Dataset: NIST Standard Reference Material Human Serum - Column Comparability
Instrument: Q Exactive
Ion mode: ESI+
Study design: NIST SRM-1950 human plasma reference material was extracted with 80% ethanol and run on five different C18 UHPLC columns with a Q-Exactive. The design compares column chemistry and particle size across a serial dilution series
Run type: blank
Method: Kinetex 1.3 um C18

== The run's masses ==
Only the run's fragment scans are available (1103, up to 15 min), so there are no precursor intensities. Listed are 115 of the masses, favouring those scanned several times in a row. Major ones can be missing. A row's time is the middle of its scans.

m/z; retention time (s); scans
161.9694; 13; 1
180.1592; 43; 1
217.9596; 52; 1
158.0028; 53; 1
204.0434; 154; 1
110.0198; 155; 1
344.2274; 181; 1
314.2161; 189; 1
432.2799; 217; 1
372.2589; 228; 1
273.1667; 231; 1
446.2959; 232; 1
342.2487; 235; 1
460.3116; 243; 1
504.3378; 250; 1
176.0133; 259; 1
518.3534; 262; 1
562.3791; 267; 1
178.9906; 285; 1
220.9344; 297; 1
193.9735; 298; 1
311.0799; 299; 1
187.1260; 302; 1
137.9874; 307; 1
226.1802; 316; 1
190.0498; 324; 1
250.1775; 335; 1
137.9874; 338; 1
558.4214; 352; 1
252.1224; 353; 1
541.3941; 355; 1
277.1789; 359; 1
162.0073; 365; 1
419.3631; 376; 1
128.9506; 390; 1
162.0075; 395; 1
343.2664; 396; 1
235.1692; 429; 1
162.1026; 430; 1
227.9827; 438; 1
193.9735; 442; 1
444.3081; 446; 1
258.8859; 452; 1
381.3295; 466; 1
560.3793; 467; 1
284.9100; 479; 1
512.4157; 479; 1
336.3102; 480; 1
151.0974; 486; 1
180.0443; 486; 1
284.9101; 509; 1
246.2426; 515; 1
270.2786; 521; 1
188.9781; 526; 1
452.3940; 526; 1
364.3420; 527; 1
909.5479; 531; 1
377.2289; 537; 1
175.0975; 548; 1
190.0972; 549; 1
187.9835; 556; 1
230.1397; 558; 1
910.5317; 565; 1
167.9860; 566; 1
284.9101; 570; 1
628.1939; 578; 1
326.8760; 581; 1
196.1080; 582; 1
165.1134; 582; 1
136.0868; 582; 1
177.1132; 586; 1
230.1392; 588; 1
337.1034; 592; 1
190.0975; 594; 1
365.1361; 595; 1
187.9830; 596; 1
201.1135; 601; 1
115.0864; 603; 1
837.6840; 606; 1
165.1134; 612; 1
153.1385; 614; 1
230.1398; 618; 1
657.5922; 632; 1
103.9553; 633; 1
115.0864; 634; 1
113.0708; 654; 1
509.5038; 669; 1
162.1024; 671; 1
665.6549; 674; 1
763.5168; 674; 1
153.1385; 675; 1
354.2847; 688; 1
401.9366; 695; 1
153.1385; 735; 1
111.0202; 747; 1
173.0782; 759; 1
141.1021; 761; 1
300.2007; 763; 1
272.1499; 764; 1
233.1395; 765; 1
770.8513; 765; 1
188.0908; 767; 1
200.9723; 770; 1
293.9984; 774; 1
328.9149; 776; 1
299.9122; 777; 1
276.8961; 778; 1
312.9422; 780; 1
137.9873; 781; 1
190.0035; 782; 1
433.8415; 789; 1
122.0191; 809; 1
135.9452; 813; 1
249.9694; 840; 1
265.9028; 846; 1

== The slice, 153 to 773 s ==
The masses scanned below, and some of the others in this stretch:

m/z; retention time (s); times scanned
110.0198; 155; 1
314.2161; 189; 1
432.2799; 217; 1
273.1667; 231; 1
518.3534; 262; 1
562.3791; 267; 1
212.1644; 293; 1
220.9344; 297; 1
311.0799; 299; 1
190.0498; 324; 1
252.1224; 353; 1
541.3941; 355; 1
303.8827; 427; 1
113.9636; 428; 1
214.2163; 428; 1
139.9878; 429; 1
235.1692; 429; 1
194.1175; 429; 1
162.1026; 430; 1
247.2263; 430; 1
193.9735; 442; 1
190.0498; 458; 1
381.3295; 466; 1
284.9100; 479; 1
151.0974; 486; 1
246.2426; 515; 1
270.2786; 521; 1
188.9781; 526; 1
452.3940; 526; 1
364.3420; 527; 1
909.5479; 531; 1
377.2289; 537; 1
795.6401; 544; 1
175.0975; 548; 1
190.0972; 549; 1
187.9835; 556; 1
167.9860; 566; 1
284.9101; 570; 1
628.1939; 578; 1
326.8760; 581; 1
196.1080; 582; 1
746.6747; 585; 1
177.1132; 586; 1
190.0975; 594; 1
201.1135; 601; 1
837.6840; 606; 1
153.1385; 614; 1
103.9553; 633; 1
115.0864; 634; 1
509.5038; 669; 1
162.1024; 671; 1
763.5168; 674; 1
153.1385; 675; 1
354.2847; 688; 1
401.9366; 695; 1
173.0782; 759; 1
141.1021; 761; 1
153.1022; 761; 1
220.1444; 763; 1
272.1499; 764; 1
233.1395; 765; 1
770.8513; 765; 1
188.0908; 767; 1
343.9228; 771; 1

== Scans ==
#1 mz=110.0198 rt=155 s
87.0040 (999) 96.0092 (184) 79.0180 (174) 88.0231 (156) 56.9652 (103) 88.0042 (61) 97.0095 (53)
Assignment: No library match. No formula scored well.

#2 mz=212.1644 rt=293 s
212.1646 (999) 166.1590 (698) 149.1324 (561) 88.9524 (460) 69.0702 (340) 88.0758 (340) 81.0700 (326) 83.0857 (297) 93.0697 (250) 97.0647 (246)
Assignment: The ion is C12H22NO2+. This scan alone may not settle the call.
Annotated peaks: 212.1646 precursor; 166.1590 C11H20N+; 149.1324 C11H17+; 97.0647 C6H9O+; 93.0697 C7H9+; 88.0758 C4H10NO+; 83.0857 C6H11+; 81.0700 C6H9+; 69.0702 C5H9+

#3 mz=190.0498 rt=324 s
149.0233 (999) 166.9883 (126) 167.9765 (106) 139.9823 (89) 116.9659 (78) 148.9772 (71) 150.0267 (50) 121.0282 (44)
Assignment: Tentative composition C10H8NO3+. Another ion of the same compound would help confirm this.
Annotated peaks: 149.0233 C8H5O3+; 121.0282 C7H5O2+

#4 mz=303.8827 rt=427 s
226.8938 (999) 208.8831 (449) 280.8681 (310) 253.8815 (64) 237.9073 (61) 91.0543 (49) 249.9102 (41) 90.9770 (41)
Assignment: Likely inorganic or metal-containing ion.

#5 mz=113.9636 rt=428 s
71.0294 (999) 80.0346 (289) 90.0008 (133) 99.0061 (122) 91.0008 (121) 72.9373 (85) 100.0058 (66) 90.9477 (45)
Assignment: Reads as iron adduct ion (FeC2H4NO+). This scan alone may not settle the call.

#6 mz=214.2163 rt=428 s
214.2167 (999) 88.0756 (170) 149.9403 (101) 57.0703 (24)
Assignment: Likely formula C13H27NO ([M+H]+, ion C13H28NO+).
Annotated peaks: 214.2167 precursor; 88.0756 C4H10NO+; 57.0703 C4H9+

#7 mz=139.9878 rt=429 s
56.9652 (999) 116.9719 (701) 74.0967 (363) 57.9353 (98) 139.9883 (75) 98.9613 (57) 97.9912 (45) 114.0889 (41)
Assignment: Likely inorganic or metal-containing ion.

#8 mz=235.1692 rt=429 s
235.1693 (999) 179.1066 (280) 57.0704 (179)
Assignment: Tentatively 3,5-Ditert-butyl-4-hydroxybenzaldehyde, CC(C)(C)c1cc(C=O)cc(C(C)(C)C)c1O (C15H22O2, [M+H]+).
Annotated peaks: 235.1693 precursor; 179.1066 C11H15O2+; 57.0704 C4H9+
Candidates for C15H22O2 [M+H]+, with the chance of each: 3,5-Ditert-butyl-4-hydroxybenzaldehyde, CC(C)(C)c1cc(C=O)cc(C(C)(C)C)c1O: 0.69; 3,5-Di-tert-butylsalicylaldehyde, CC(C)(C)c1cc(C=O)c(O)c(C(C)(C)C)c1: 0.19; 3,5-Di-tert-butylbenzoic acid, CC(C)(C)c1cc(C(=O)O)cc(C(C)(C)C)c1: 0.03; not listed: 0.09

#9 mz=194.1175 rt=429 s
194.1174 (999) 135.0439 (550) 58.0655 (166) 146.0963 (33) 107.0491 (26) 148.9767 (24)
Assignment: Likely formula C11H16NO2 ([M]+, ion C11H16NO2+).
Annotated peaks: 194.1174 precursor; 146.0963 C10H12N+; 135.0439 C8H7O2+; 107.0491 C7H7O+; 58.0655 C3H8N+
Candidates for C11H16NO2 [M]+, with the chance of each: (4-carboxyphenyl)methyl-trimethylazanium, C[N+](C)(C)Cc1ccc(C(=O)O)cc1: 0.56; (3-carboxyphenyl)methyl-trimethylazanium, C[N+](C)(C)Cc1cccc(C(=O)O)c1: 0.06; not listed: 0.38

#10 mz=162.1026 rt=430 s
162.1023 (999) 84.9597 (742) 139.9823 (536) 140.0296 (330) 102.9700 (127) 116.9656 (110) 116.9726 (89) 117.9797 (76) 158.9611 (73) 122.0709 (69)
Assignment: Tentative composition C9H12N3+. This scan alone may not settle the call. Much of the strong signal is not assigned to this ion.

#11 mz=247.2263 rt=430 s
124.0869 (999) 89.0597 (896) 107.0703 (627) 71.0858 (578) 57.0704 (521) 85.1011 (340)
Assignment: The ion is C14H31O3+.
Annotated peaks: 107.0703 C4H11O3+; 85.1011 C6H13+; 71.0858 C5H11+; 57.0704 C4H9+

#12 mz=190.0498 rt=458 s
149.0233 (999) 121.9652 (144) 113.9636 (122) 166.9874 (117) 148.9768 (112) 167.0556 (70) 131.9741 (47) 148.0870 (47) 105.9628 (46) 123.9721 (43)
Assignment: Tentative composition C10H8NO3+. Another ion of the same compound would help confirm this.
Annotated peaks: 149.0233 C8H5O3+

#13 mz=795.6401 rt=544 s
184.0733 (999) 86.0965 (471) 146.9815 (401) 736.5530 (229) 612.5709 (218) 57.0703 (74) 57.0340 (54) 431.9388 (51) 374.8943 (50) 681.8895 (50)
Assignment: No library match. No formula scored well.

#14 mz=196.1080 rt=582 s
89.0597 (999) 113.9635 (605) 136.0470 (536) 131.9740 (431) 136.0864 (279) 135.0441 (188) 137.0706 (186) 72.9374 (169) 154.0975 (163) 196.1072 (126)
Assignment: Tentative composition C9H14N3O2+.
Annotated peaks: 196.1072 precursor; 154.0975 C7H12N3O+; 137.0706 C7H9N2O+; 136.0864 C7H10N3+; 135.0441 C8H7O2+

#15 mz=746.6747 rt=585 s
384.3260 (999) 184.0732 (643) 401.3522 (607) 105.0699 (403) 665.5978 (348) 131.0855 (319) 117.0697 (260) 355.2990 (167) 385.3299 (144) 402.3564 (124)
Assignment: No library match. No formula scored well.

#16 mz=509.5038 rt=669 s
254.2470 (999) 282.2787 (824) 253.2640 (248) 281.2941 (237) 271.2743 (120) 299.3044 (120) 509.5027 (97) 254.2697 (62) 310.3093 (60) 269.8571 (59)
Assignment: Likely formula C32H64N2O2 ([M+H]+, ion C32H65N2O2+).
Annotated peaks: 509.5027 precursor; 310.3093 C20H40NO+; 299.3044 C18H39N2O+; 282.2787 C18H36NO+; 281.2941 C18H37N2+; 271.2743 C16H35N2O+; 254.2470 C16H32NO+; 253.2640 C16H33N2+
Candidates for C32H64N2O2 [M+H]+, with the chance of each: N-[2-(tetradecanoylamino)ethyl]hexadecanamide, CCCCCCCCCCCCCCCC(=O)NCCNC(=O)CCCCCCCCCCCCC: 0.50; not listed: 0.50

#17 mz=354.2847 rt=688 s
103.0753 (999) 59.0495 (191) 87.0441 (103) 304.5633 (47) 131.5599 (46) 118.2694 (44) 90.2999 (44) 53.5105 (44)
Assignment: Likely formula C17H36O6 ([M+NH4]+, ion C17H40NO6+).
Annotated peaks: 103.0753 C5H11O2+; 87.0441 C4H7O2+; 59.0495 C3H7O+
Candidates for C17H36O6 [M+NH4]+, with the chance of each: CCCCOCCOCCOCOCCOCCOCCCC: 0.24; not listed: 0.76

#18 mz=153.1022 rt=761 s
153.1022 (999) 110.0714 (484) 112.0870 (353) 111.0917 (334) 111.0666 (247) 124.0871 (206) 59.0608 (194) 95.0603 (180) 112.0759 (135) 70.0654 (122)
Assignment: Tentative composition C8H13N2O+.
Annotated peaks: 153.1022 precursor; 112.0759 C6H10NO+; 111.0917 C6H11N2+; 95.0603 C5H7N2+; 70.0654 C4H8N+; 59.0608 C2H7N2+

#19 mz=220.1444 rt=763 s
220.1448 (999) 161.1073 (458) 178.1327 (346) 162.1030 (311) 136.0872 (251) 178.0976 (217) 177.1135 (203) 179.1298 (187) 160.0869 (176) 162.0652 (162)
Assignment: Likely formula C12H17N3O ([M+H]+, ion C12H18N3O+).
Annotated peaks: 220.1448 precursor; 179.1298 C11H17NO+•; 178.1327 C10H16N3+; 178.0976 C9H12N3O+; 162.1030 C9H12N3+; 162.0652 C8H8N3O+; 161.1073 C10H13N2+; 160.0869 C9H10N3+; 136.0872 C7H10N3+

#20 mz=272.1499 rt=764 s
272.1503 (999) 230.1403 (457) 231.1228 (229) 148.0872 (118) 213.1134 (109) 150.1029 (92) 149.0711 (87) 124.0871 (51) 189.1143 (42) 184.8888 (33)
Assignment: The ion is C14H18N5O+. Another ion of the same compound would help confirm this.
Annotated peaks: 272.1503 precursor; 231.1228 C12H15N4O+; 230.1403 C12H16N5+; 213.1134 C12H13N4+; 189.1143 C10H13N4+; 150.1029 C8H12N3+; 149.0711 C8H9N2O+; 148.0872 C8H10N3+; 124.0871 C6H10N3+

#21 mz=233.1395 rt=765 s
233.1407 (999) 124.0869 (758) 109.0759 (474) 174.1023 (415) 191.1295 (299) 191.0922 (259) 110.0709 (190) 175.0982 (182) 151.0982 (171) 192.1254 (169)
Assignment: Tentative composition C12H17N4O+.
Annotated peaks: 233.1407 precursor; 192.1254 C11H16N2O+•; 191.1295 C10H15N4+; 191.0922 C9H11N4O+; 175.0982 C9H11N4+; 174.1023 C10H12N3+; 151.0982 C7H11N4+; 124.0869 C6H10N3+; 110.0709 C5H8N3+; 109.0759 C6H9N2+

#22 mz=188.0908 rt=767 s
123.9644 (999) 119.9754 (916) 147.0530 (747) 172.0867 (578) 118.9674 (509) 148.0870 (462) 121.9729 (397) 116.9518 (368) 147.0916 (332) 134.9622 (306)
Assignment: Tentative composition C8H14NO4+. The call may need more than this one scan.

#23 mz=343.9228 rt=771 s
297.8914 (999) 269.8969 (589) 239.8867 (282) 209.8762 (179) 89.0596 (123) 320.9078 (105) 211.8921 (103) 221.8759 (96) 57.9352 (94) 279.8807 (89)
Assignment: Likely inorganic or metal-containing ion.

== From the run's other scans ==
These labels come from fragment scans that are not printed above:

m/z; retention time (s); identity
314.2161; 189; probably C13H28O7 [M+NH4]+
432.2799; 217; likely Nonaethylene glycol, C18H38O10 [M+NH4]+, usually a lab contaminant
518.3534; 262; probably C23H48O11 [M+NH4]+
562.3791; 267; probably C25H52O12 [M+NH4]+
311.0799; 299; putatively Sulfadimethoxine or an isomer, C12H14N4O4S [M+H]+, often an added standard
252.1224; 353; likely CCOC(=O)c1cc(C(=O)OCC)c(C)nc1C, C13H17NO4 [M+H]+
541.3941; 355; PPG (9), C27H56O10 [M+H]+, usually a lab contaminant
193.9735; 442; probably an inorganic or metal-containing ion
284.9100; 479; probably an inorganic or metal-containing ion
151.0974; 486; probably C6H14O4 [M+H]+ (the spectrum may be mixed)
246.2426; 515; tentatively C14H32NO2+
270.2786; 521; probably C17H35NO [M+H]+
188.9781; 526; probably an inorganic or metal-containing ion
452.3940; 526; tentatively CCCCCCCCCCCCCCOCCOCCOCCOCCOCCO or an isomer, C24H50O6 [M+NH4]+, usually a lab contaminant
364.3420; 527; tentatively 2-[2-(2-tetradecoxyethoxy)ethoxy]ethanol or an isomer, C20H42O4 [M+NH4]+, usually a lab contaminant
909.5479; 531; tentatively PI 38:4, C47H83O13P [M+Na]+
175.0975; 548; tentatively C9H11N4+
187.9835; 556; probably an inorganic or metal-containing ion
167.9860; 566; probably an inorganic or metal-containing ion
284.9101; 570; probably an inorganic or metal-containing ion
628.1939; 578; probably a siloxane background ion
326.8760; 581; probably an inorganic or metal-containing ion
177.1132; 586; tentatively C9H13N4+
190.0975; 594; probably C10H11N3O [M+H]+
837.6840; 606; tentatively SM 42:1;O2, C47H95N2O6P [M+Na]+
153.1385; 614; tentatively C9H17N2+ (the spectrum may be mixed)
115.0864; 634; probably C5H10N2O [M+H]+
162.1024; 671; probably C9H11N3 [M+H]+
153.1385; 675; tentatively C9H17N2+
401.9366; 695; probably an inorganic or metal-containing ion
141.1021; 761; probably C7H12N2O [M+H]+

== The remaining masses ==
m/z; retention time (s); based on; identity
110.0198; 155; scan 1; unlabelled
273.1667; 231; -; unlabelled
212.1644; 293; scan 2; probably C12H22NO2+
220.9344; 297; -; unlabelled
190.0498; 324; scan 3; tentatively C10H8NO3+
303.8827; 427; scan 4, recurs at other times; probably an inorganic or metal-containing ion (perhaps background, or a peak's tail)
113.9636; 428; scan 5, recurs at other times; probably an iron adduct ion (perhaps background, or a peak's tail)
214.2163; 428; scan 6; probably C13H27NO [M+H]+
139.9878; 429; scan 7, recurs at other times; probably an inorganic or metal-containing ion (perhaps background, or a peak's tail)
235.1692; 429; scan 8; tentatively 3,5-Ditert-butyl-4-hydroxybenzaldehyde, C15H22O2 [M+H]+, usually a lab contaminant
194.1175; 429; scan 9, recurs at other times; probably C11H16NO2 [M]+ (perhaps background, or a peak's tail)
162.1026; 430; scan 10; tentatively C9H12N3+ (the spectrum may be mixed)
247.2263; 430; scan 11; C14H31O3+
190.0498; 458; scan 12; tentatively C10H8NO3+
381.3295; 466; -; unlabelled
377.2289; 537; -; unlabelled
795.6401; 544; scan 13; unlabelled
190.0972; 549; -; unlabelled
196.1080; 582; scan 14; tentatively C9H14N3O2+
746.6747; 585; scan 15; unlabelled
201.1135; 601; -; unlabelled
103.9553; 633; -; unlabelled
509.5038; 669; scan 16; probably C32H64N2O2 [M+H]+
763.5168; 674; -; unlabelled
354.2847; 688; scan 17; probably C17H36O6 [M+NH4]+
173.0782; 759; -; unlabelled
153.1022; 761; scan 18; tentatively C8H13N2O+
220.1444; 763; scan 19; probably C12H17N3O [M+H]+
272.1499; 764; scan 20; probably C14H18N5O+
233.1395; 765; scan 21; tentatively C12H17N4O+
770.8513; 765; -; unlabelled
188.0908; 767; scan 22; tentatively C8H14NO4+
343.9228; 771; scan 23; probably an inorganic or metal-containing ion